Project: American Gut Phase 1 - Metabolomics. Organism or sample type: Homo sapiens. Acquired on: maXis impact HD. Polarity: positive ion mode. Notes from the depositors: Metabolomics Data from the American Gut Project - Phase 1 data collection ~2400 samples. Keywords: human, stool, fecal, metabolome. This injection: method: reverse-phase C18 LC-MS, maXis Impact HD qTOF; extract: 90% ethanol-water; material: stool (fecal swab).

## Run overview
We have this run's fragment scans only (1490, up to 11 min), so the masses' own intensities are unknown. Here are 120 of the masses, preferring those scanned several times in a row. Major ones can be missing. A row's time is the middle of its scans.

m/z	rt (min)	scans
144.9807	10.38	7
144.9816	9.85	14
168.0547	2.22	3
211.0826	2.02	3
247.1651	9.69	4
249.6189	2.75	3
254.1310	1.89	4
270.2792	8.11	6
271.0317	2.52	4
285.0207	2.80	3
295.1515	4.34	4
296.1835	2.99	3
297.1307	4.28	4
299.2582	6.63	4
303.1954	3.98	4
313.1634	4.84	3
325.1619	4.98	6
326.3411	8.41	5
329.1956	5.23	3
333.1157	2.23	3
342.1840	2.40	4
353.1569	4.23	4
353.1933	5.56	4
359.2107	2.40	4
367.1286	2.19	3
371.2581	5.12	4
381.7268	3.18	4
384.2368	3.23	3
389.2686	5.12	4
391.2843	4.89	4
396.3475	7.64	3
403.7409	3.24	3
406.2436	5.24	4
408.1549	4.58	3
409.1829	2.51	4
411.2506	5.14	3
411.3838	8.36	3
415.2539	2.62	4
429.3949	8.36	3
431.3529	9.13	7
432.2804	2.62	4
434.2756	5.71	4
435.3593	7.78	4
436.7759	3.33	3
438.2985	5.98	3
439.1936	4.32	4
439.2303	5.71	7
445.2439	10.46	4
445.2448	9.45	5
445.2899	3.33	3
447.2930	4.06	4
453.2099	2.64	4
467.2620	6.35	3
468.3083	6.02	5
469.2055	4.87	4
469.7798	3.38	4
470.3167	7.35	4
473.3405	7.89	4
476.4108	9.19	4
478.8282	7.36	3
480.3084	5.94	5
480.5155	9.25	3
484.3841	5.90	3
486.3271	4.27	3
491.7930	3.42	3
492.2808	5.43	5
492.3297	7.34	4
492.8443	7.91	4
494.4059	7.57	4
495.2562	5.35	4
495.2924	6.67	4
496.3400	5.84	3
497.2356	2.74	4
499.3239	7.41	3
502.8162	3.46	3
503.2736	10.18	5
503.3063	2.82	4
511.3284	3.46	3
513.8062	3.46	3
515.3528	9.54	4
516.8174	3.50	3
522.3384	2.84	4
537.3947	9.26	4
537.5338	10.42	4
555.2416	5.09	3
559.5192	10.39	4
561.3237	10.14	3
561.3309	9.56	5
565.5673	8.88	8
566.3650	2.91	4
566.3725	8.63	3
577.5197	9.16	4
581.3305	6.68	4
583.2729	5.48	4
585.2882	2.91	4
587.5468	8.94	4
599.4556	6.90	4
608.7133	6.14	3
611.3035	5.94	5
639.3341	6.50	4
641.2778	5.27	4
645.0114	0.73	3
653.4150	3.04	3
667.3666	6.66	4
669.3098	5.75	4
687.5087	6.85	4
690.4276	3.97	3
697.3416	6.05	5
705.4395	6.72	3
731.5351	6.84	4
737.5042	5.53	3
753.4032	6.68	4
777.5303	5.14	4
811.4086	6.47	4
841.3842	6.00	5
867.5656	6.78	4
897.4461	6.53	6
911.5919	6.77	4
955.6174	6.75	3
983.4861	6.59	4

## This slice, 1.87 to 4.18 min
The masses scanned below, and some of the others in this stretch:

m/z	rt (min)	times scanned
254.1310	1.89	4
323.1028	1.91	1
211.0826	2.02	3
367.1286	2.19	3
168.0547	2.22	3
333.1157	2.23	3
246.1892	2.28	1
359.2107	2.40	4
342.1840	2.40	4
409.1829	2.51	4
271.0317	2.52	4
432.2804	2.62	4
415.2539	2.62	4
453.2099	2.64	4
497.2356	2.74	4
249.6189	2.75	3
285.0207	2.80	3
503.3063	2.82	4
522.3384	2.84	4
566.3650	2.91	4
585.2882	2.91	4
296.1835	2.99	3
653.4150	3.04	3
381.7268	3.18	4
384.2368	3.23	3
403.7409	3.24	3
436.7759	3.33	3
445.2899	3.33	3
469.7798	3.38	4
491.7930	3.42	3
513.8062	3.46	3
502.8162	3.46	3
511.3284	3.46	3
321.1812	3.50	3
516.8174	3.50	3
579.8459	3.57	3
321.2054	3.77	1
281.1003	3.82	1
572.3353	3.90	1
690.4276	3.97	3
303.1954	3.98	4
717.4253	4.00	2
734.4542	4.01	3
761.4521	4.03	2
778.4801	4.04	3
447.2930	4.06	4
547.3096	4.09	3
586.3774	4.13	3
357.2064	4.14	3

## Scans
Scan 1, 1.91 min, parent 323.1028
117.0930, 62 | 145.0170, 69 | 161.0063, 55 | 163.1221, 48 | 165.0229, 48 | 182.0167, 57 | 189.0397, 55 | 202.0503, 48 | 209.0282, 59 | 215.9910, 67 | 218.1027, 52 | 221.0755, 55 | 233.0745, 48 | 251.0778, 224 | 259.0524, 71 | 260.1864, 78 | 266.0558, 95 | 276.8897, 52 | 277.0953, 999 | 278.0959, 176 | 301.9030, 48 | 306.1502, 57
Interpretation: Likely formula C18H14N2O4 ([M+H]+, ion C18H15N2O4+). A better scan would help confirm this. (p = 0.73).
Annotated peaks: 202.0503 C11H8NO3+ | 277.0953 C17H13N2O2+ loss of CH2O2

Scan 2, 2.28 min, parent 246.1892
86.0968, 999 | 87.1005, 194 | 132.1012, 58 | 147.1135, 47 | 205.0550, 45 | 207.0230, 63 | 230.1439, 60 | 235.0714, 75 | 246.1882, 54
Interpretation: Likely formula C12H24N2O3 ([M+H]+, ion C12H25N2O3+). (p = 0.87) Class: Carboxylic acids and derivatives. The selected precursor is its M+1 isotope peak.

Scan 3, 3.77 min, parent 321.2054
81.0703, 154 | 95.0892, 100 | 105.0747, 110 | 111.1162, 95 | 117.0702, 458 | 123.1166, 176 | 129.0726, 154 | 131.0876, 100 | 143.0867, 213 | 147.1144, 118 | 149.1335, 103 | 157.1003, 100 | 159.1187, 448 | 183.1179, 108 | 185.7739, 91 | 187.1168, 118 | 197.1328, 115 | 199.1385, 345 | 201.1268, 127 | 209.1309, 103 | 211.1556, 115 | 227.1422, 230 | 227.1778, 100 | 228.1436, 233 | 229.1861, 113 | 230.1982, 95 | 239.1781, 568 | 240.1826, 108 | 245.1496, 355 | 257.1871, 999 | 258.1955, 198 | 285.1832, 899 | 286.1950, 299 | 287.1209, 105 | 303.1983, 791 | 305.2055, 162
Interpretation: Tentative composition C19H29O4+. Another ion of the same compound would help confirm this.

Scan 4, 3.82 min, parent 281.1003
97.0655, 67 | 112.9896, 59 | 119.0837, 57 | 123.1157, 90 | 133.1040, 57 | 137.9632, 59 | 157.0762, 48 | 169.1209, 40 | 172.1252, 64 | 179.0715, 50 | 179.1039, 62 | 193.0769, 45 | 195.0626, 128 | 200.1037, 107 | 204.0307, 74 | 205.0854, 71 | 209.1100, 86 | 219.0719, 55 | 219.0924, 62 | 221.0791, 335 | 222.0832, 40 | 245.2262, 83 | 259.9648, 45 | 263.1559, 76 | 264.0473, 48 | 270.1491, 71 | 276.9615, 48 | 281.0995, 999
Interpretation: Neutral losses: C2H4O2 to 221.0791. By mass alone: 97.0655 C6H9O+.

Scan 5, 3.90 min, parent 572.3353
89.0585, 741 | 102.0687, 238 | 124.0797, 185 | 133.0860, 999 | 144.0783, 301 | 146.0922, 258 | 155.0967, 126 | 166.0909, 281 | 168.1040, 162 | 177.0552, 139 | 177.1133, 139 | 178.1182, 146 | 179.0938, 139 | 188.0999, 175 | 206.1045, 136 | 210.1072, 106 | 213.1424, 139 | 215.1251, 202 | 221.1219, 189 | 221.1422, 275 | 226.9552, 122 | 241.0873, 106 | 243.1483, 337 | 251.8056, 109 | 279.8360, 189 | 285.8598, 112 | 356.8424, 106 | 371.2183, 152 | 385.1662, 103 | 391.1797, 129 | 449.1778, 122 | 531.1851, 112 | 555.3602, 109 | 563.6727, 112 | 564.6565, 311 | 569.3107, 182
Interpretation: Tentatively [N-]=[N+]=NCCOCCOCCOCCOCCOCCOCCOCCOCCOCCOCCOCCO (C24H49N3O12, [M+H]+). A better scan would help confirm this. (p = 0.68).
Annotated peaks: 133.0860 C6H13O3+ | 146.0922 C5H12N3O2+ | 177.0552 C10H9O3+ | 178.1182 C6H16N3O3+ | 179.0938 C10H13NO2+• | 206.1045 C11H14N2O2+• | 210.1072 C6H16N3O5+ | 241.0873 C18H11N+• | 243.1483 C15H19N2O+ | 391.1797 C14H31O12+
Candidates for C24H49N3O12 [M+H]+, with the chance of each: [N-]=[N+]=NCCOCCOCCOCCOCCOCCOCCOCCOCCOCCOCCOCCO: 68% | none of these: 32%

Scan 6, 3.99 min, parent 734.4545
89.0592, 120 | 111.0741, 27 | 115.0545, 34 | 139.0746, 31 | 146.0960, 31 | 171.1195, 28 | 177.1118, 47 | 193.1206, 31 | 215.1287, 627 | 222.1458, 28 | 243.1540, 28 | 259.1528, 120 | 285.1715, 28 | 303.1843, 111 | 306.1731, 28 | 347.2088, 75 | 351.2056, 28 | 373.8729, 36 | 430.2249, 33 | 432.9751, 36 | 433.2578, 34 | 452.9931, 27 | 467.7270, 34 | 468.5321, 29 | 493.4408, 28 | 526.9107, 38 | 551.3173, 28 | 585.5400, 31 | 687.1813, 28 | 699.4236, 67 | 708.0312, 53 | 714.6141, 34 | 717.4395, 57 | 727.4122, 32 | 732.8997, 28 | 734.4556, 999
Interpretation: Likely formula C33H64O16 ([M+NH4]+, ion C33H68NO16+). A better scan would help confirm this. (p = 0.87).
Annotated peaks: 89.0592 C4H9O2+ | 115.0545 C9H7+ | 139.0746 C8H11O2+ | 177.1118 C8H17O4+ | 215.1287 C11H19O4+ | 259.1528 C13H23O5+ | 347.2088 C20H29NO4+• | 430.2249 C17H36NO11+ | 734.4556 C33H68NO16+ (precursor)
Candidates for C33H64O16 [M+NH4]+, with the chance of each: O=C(O)CCCCCCCC(=O)OCCOCCOCCOCCOCCOCCOCCOCCOCCOCCOCCOCCO (in silico): 16% | none of these: 84%

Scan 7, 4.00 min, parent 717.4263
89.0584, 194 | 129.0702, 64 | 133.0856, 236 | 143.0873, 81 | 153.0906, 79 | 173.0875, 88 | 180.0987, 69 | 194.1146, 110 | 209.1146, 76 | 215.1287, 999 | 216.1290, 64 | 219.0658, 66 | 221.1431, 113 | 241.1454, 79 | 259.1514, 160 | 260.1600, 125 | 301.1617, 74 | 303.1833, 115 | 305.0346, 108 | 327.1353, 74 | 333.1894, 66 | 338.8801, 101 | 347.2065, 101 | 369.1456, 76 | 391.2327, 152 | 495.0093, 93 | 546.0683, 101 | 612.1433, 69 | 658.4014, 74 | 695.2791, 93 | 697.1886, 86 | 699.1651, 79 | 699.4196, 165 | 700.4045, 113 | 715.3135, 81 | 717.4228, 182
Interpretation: Elutes with scan 6, and together they fit one molecule, C33H64O16, as [M+NH4]+ there and [M+H]+ here. So this ion is probably C33H65O16+.
Annotated peaks: 129.0702 C10H9+ | 133.0856 C6H13O3+ | 153.0906 C9H13O2+ | 215.1287 C11H19O4+ | 219.0658 C12H11O4+ | 327.1353 C23H19O2+ | 333.1894 C16H29O7+ | 347.2065 C17H31O7+ | 369.1456 C25H21O3+ | 391.2327 C19H35O8+ | 717.4228 C33H65O16+ (precursor)
Candidates for C33H64O16 [M+H]+, with the chance of each: O=C(O)CCCCCCCC(=O)OCCOCCOCCOCCOCCOCCOCCOCCOCCOCCOCCOCCO (in silico): 19% | none of these: 81%

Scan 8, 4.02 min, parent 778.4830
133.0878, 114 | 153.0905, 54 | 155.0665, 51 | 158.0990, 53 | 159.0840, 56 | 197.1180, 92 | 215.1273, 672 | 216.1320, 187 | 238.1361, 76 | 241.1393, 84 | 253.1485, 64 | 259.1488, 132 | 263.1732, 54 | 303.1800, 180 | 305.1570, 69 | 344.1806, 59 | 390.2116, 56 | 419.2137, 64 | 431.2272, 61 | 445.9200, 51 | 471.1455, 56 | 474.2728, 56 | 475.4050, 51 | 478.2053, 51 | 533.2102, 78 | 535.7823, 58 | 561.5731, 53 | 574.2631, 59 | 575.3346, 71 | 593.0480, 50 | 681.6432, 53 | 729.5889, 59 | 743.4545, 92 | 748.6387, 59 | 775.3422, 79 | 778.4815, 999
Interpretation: Likely formula C35H68O17 ([M+NH4]+, ion C35H72NO17+). A better scan would help confirm this. (p = 0.83).
Annotated peaks: 153.0905 C9H13O2+ | 197.1180 C11H17O3+ | 215.1273 C11H19O4+ | 238.1361 C17H18O+• | 259.1488 C20H19+ | 303.1800 C15H27O6+ | 305.1570 C14H25O7+ | 390.2116 C18H32NO8+ | 778.4815 C35H72NO17+ (precursor)
Candidates for C35H68O17 [M+NH4]+, with the chance of each: O=C(O)CCCCCCCC(=O)OCCOCCOCCOCCOCCOCCOCCOCCOCCOCCOCCOCCOCCO (in silico): 17% | none of these: 83%

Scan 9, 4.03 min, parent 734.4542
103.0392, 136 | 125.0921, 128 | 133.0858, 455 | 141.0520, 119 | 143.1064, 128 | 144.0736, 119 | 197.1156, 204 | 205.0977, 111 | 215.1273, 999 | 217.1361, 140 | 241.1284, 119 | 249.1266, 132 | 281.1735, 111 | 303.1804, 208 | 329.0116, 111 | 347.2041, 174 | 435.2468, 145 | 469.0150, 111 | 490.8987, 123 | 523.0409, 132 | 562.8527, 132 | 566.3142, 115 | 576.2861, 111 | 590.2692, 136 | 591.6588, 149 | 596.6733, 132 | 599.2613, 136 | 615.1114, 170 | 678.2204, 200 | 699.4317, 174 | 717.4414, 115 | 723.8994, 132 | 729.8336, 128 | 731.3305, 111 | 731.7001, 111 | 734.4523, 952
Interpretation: The ion is C33H68NO16+. A better scan would help confirm this.

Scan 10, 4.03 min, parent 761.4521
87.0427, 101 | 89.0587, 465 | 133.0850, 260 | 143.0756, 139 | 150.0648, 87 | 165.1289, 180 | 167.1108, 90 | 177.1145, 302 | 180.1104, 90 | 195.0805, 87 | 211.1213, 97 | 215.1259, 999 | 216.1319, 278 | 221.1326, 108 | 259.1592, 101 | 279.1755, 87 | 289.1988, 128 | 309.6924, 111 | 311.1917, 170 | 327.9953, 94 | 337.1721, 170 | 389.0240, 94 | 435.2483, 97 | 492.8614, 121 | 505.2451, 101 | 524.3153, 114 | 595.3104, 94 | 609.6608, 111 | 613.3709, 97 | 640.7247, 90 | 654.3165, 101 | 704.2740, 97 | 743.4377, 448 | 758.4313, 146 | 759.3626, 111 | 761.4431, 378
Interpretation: Appears at about the same time as scan 8, and the two masses fit one molecule, C35H68O17, as [M+NH4]+ there and [M+H]+ here. That would make the ion C35H69O17+.

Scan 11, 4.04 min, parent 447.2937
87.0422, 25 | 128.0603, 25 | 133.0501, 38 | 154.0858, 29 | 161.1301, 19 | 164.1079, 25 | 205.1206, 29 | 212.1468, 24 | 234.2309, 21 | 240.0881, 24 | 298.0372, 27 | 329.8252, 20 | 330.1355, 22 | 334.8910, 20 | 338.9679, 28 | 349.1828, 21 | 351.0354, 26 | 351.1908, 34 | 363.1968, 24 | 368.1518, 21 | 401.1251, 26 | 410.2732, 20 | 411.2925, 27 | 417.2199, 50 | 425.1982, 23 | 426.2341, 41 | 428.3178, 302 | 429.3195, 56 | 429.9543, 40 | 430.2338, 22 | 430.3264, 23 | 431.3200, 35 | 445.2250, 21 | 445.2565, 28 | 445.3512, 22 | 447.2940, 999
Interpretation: Tentative composition C21H44NaO8+. Another ion of the same compound would help confirm this.

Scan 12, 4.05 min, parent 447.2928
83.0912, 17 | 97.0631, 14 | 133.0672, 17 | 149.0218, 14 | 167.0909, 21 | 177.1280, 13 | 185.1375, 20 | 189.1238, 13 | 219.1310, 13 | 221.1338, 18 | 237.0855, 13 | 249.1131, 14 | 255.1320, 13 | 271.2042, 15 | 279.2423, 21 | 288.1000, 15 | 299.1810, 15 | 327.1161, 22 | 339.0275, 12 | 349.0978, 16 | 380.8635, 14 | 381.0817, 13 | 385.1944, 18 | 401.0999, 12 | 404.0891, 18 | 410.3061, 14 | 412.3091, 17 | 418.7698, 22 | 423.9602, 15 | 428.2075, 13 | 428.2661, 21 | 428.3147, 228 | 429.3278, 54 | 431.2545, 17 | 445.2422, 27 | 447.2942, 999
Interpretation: Tentative composition C21H44NaO8+. Another ion of the same compound would help confirm this.

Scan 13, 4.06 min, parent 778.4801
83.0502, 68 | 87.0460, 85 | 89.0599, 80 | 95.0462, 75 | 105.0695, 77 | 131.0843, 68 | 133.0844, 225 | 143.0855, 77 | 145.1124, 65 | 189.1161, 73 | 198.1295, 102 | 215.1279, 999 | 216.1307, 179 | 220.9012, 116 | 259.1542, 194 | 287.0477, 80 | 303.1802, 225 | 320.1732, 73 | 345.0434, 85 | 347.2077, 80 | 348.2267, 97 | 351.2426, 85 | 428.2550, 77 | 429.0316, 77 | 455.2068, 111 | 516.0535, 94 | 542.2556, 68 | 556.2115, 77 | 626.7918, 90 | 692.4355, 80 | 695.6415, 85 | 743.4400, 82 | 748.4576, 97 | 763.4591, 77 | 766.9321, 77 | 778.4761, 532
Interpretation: Likely formula C35H68O17 ([M+NH4]+, ion C35H72NO17+). A better scan would help confirm this. (p = 0.90).
Annotated peaks: 89.0599 C4H9O2+ | 105.0695 C8H9+ | 131.0843 C10H11+ | 143.0855 C11H11+ | 215.1279 C11H19O4+ | 259.1542 C13H23O5+ | 303.1802 C15H27O6+ | 345.0434 C13H13O11+ | 743.4400 C35H67O16+ loss of H2O + NH3 | 778.4761 C35H72NO17+ (precursor)
Candidates for C35H68O17 [M+NH4]+, with the chance of each: O=C(O)CCCCCCCC(=O)OCCOCCOCCOCCOCCOCCOCCOCCOCCOCCOCCOCCOCCO (in silico): 16% | none of these: 84%

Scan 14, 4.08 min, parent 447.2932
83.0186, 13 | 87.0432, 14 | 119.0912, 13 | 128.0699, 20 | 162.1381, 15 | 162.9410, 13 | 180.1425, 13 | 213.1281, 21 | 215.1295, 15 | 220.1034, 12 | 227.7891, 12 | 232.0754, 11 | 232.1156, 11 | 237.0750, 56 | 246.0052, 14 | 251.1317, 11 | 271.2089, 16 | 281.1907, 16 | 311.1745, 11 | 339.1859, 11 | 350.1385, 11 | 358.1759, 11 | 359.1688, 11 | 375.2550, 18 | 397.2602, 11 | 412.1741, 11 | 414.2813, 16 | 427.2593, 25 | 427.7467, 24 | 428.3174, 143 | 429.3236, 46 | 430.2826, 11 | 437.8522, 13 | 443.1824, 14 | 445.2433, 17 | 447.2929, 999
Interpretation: Tentative composition C21H44NaO8+. Another ion of the same compound would help confirm this.

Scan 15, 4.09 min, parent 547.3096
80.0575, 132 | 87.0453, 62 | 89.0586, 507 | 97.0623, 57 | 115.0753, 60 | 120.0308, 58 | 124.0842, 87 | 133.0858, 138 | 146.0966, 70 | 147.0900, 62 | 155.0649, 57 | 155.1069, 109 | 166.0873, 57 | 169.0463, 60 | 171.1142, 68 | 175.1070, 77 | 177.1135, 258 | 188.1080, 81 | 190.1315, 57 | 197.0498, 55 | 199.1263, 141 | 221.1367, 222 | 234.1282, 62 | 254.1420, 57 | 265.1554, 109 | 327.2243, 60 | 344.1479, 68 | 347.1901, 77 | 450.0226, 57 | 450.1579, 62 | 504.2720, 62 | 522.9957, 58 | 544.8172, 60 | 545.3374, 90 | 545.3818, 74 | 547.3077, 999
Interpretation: Tentative composition C27H47O11+. A better scan would help confirm this.

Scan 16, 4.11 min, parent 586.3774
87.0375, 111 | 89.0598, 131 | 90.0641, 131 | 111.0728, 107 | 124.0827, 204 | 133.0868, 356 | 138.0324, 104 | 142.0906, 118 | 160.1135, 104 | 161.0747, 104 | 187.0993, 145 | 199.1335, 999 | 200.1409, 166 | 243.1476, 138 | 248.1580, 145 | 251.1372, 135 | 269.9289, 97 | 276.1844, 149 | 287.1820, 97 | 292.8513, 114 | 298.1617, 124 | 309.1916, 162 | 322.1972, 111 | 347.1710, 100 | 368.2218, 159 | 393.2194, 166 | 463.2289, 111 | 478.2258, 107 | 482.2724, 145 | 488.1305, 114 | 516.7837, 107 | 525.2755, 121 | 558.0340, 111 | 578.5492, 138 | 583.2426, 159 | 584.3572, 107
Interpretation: Tentative composition C27H56NO12+. A better scan would help confirm this.

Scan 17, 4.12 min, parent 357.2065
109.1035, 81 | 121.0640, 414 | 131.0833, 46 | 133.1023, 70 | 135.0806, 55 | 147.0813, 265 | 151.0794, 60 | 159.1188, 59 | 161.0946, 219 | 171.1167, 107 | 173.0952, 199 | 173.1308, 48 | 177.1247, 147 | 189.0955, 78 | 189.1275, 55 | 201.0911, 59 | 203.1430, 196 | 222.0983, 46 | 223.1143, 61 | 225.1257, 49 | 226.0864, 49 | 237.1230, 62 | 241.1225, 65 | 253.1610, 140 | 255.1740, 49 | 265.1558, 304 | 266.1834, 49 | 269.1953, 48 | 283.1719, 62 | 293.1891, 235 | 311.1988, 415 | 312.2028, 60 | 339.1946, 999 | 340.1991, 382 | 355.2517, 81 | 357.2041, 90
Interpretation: Likely formula C22H28O4 ([M+H]+, ion C22H29O4+). A better scan would help confirm this. (p = 0.90).
Annotated peaks: 121.0640 C8H9O+ | 135.0806 C9H11O+ | 171.1167 C13H15+ | 173.0952 C12H13O+ | 189.1275 C13H17O+ | 201.0911 C13H13O2+ | 203.1430 C14H19O+ | 225.1257 C16H17O+ | 241.1225 C16H17O2+ | 255.1740 C18H23O+ | 293.1891 C21H25O+ loss of CH2O2 + H2O | 311.1988 C21H27O2+ loss of CH2O2 | 339.1946 C22H27O3+ loss of H2O | 357.2041 C22H29O4+ (precursor)

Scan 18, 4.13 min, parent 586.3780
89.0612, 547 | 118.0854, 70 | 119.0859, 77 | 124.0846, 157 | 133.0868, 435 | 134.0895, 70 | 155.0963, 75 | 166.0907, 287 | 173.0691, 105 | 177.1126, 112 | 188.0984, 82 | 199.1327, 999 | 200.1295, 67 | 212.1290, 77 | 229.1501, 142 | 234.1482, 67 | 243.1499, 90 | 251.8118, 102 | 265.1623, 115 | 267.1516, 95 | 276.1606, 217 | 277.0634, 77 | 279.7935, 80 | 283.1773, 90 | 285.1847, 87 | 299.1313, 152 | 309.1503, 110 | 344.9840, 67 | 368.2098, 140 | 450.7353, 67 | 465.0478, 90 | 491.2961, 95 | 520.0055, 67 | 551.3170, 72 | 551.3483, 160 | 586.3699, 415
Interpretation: Tentative composition C27H56NO12+. A better scan would help confirm this.

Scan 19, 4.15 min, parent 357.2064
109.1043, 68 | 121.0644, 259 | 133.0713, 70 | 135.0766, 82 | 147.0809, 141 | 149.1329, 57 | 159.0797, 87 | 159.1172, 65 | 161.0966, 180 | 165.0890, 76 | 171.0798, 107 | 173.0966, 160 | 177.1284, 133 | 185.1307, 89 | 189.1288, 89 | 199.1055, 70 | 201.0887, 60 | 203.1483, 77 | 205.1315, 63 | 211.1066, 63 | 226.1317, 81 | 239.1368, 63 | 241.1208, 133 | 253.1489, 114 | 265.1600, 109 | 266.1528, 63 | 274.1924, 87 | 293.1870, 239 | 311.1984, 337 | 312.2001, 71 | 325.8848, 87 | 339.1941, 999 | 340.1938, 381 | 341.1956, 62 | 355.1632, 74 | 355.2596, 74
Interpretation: Tentatively vamorolone, CC1CC2C3CCC4=CC(=O)C=CC4(C)C3=CCC2(C)C1(O)C(=O)CO (C22H28O4, [M+H]+). (p = 0.58).
Annotated peaks: 121.0644 C8H9O+ | 147.0809 C10H11O+ | 149.1329 C11H17+ | 159.0797 C11H11O+ | 159.1172 C12H15+ | 161.0966 C11H13O+ | 171.0798 C12H11O+ | 173.0966 C12H13O+ | 241.1208 C16H17O2+ | 311.1984 C21H27O2+ loss of CH2O2 | 339.1941 C22H27O3+ loss of H2O
Candidates for C22H28O4 [M+H]+, with the chance of each: vamorolone, CC1CC2C3CCC4=CC(=O)C=CC4(C)C3=CCC2(C)C1(O)C(=O)CO: 58% | CC1CC2C3CCC4=CC(=O)C=CC4(C)C34OC4CC2(C)C1C(=O)CO: 21% | CCC1CC2C(CC3OC(=O)CC32O)C2CCc3cc(OC)ccc3C12: 3% | none of these: 18%

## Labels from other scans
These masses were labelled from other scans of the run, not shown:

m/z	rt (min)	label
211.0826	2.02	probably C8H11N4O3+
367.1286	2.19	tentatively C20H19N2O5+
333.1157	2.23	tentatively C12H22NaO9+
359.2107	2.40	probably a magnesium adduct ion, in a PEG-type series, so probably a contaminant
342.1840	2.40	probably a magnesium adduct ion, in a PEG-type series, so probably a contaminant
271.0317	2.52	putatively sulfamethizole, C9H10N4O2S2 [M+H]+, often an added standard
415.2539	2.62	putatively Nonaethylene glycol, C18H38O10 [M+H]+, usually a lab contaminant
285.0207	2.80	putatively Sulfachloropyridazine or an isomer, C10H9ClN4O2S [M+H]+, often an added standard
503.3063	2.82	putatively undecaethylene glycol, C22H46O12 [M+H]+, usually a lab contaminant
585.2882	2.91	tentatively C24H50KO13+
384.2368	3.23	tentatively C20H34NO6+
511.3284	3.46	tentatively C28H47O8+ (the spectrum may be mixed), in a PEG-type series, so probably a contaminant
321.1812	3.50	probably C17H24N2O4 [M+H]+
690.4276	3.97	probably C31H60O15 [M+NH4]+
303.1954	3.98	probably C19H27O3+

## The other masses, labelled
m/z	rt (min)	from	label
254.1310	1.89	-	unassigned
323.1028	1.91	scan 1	probably C18H14N2O4 [M+H]+
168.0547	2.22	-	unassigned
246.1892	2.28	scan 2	perhaps an isotope peak of C12H25N2O3+
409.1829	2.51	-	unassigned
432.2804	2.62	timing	probably [M+NH4]+ of the molecule that gives 415.2539 (putatively Nonaethylene glycol), usually a lab contaminant
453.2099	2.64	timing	probably [M+K]+ of the molecule that gives 415.2539 (putatively Nonaethylene glycol), usually a lab contaminant
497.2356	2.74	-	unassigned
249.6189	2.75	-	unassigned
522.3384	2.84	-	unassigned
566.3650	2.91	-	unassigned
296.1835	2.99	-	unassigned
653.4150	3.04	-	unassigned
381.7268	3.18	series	probably an ethoxylated polymer, one of a series 44.026 Da apart in neutral mass
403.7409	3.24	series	probably an ethoxylated polymer, one of a series 44.026 Da apart in neutral mass
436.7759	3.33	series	probably an ethoxylated polymer, one of a series 44.026 Da apart in neutral mass
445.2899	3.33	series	probably an ethoxylated polymer, one of a series 44.026 Da apart in neutral mass
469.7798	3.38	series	probably an ethoxylated polymer, one of a series 44.026 Da apart in neutral mass
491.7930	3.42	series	probably an ethoxylated polymer, one of a series 44.026 Da apart in neutral mass
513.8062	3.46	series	probably an ethoxylated polymer, one of a series 44.026 Da apart in neutral mass
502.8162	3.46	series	probably an ethoxylated polymer, one of a series 44.026 Da apart in neutral mass
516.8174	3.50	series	probably an ethoxylated polymer, one of a series 44.026 Da apart in neutral mass
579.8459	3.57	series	probably an ethoxylated polymer, one of a series 44.026 Da apart in neutral mass
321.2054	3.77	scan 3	tentatively C19H29O4+
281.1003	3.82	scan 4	unassigned
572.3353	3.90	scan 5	tentatively [N-]=[N+]=NCCOCCOCCOCCOCCOCCOCCOCCOCCOCCOCCOCCO, C24H49N3O12 [M+H]+, usually a lab contaminant
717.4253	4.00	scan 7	probably C33H64O16 [M+H]+, in a PEG-type series, so probably a contaminant
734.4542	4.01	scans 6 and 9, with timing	probably [M+NH4]+ of the molecule that gives 717.4253 (C33H64O16), in a PEG-type series, so probably a contaminant
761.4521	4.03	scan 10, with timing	probably [M+H]+ of the molecule that gives 778.4801 (C35H68O17)
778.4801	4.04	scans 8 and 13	probably C35H68O17 [M+NH4]+
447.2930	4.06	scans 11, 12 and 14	tentatively C21H44NaO8+
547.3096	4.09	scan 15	tentatively C27H47O11+
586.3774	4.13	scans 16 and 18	tentatively C27H56NO12+
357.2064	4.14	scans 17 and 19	tentatively vamorolone, C22H28O4 [M+H]+

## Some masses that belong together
- At 2.62 min, 3 masses probably come from one molecule, putatively Nonaethylene glycol (C18H38O10), usually a lab contaminant: 415.2539 [M+H]+, 432.2804 [M+NH4]+ and 453.2099 [M+K]+.
- At 4.00 min, 2 masses probably come from one molecule, C33H64O16, in a PEG-type series, so probably a contaminant: 717.4253 [M+H]+ and 734.4542 [M+NH4]+.
- At 4.04 min, 2 masses probably come from one molecule, C35H68O17: 778.4801 [M+NH4]+ and 761.4521 [M+H]+.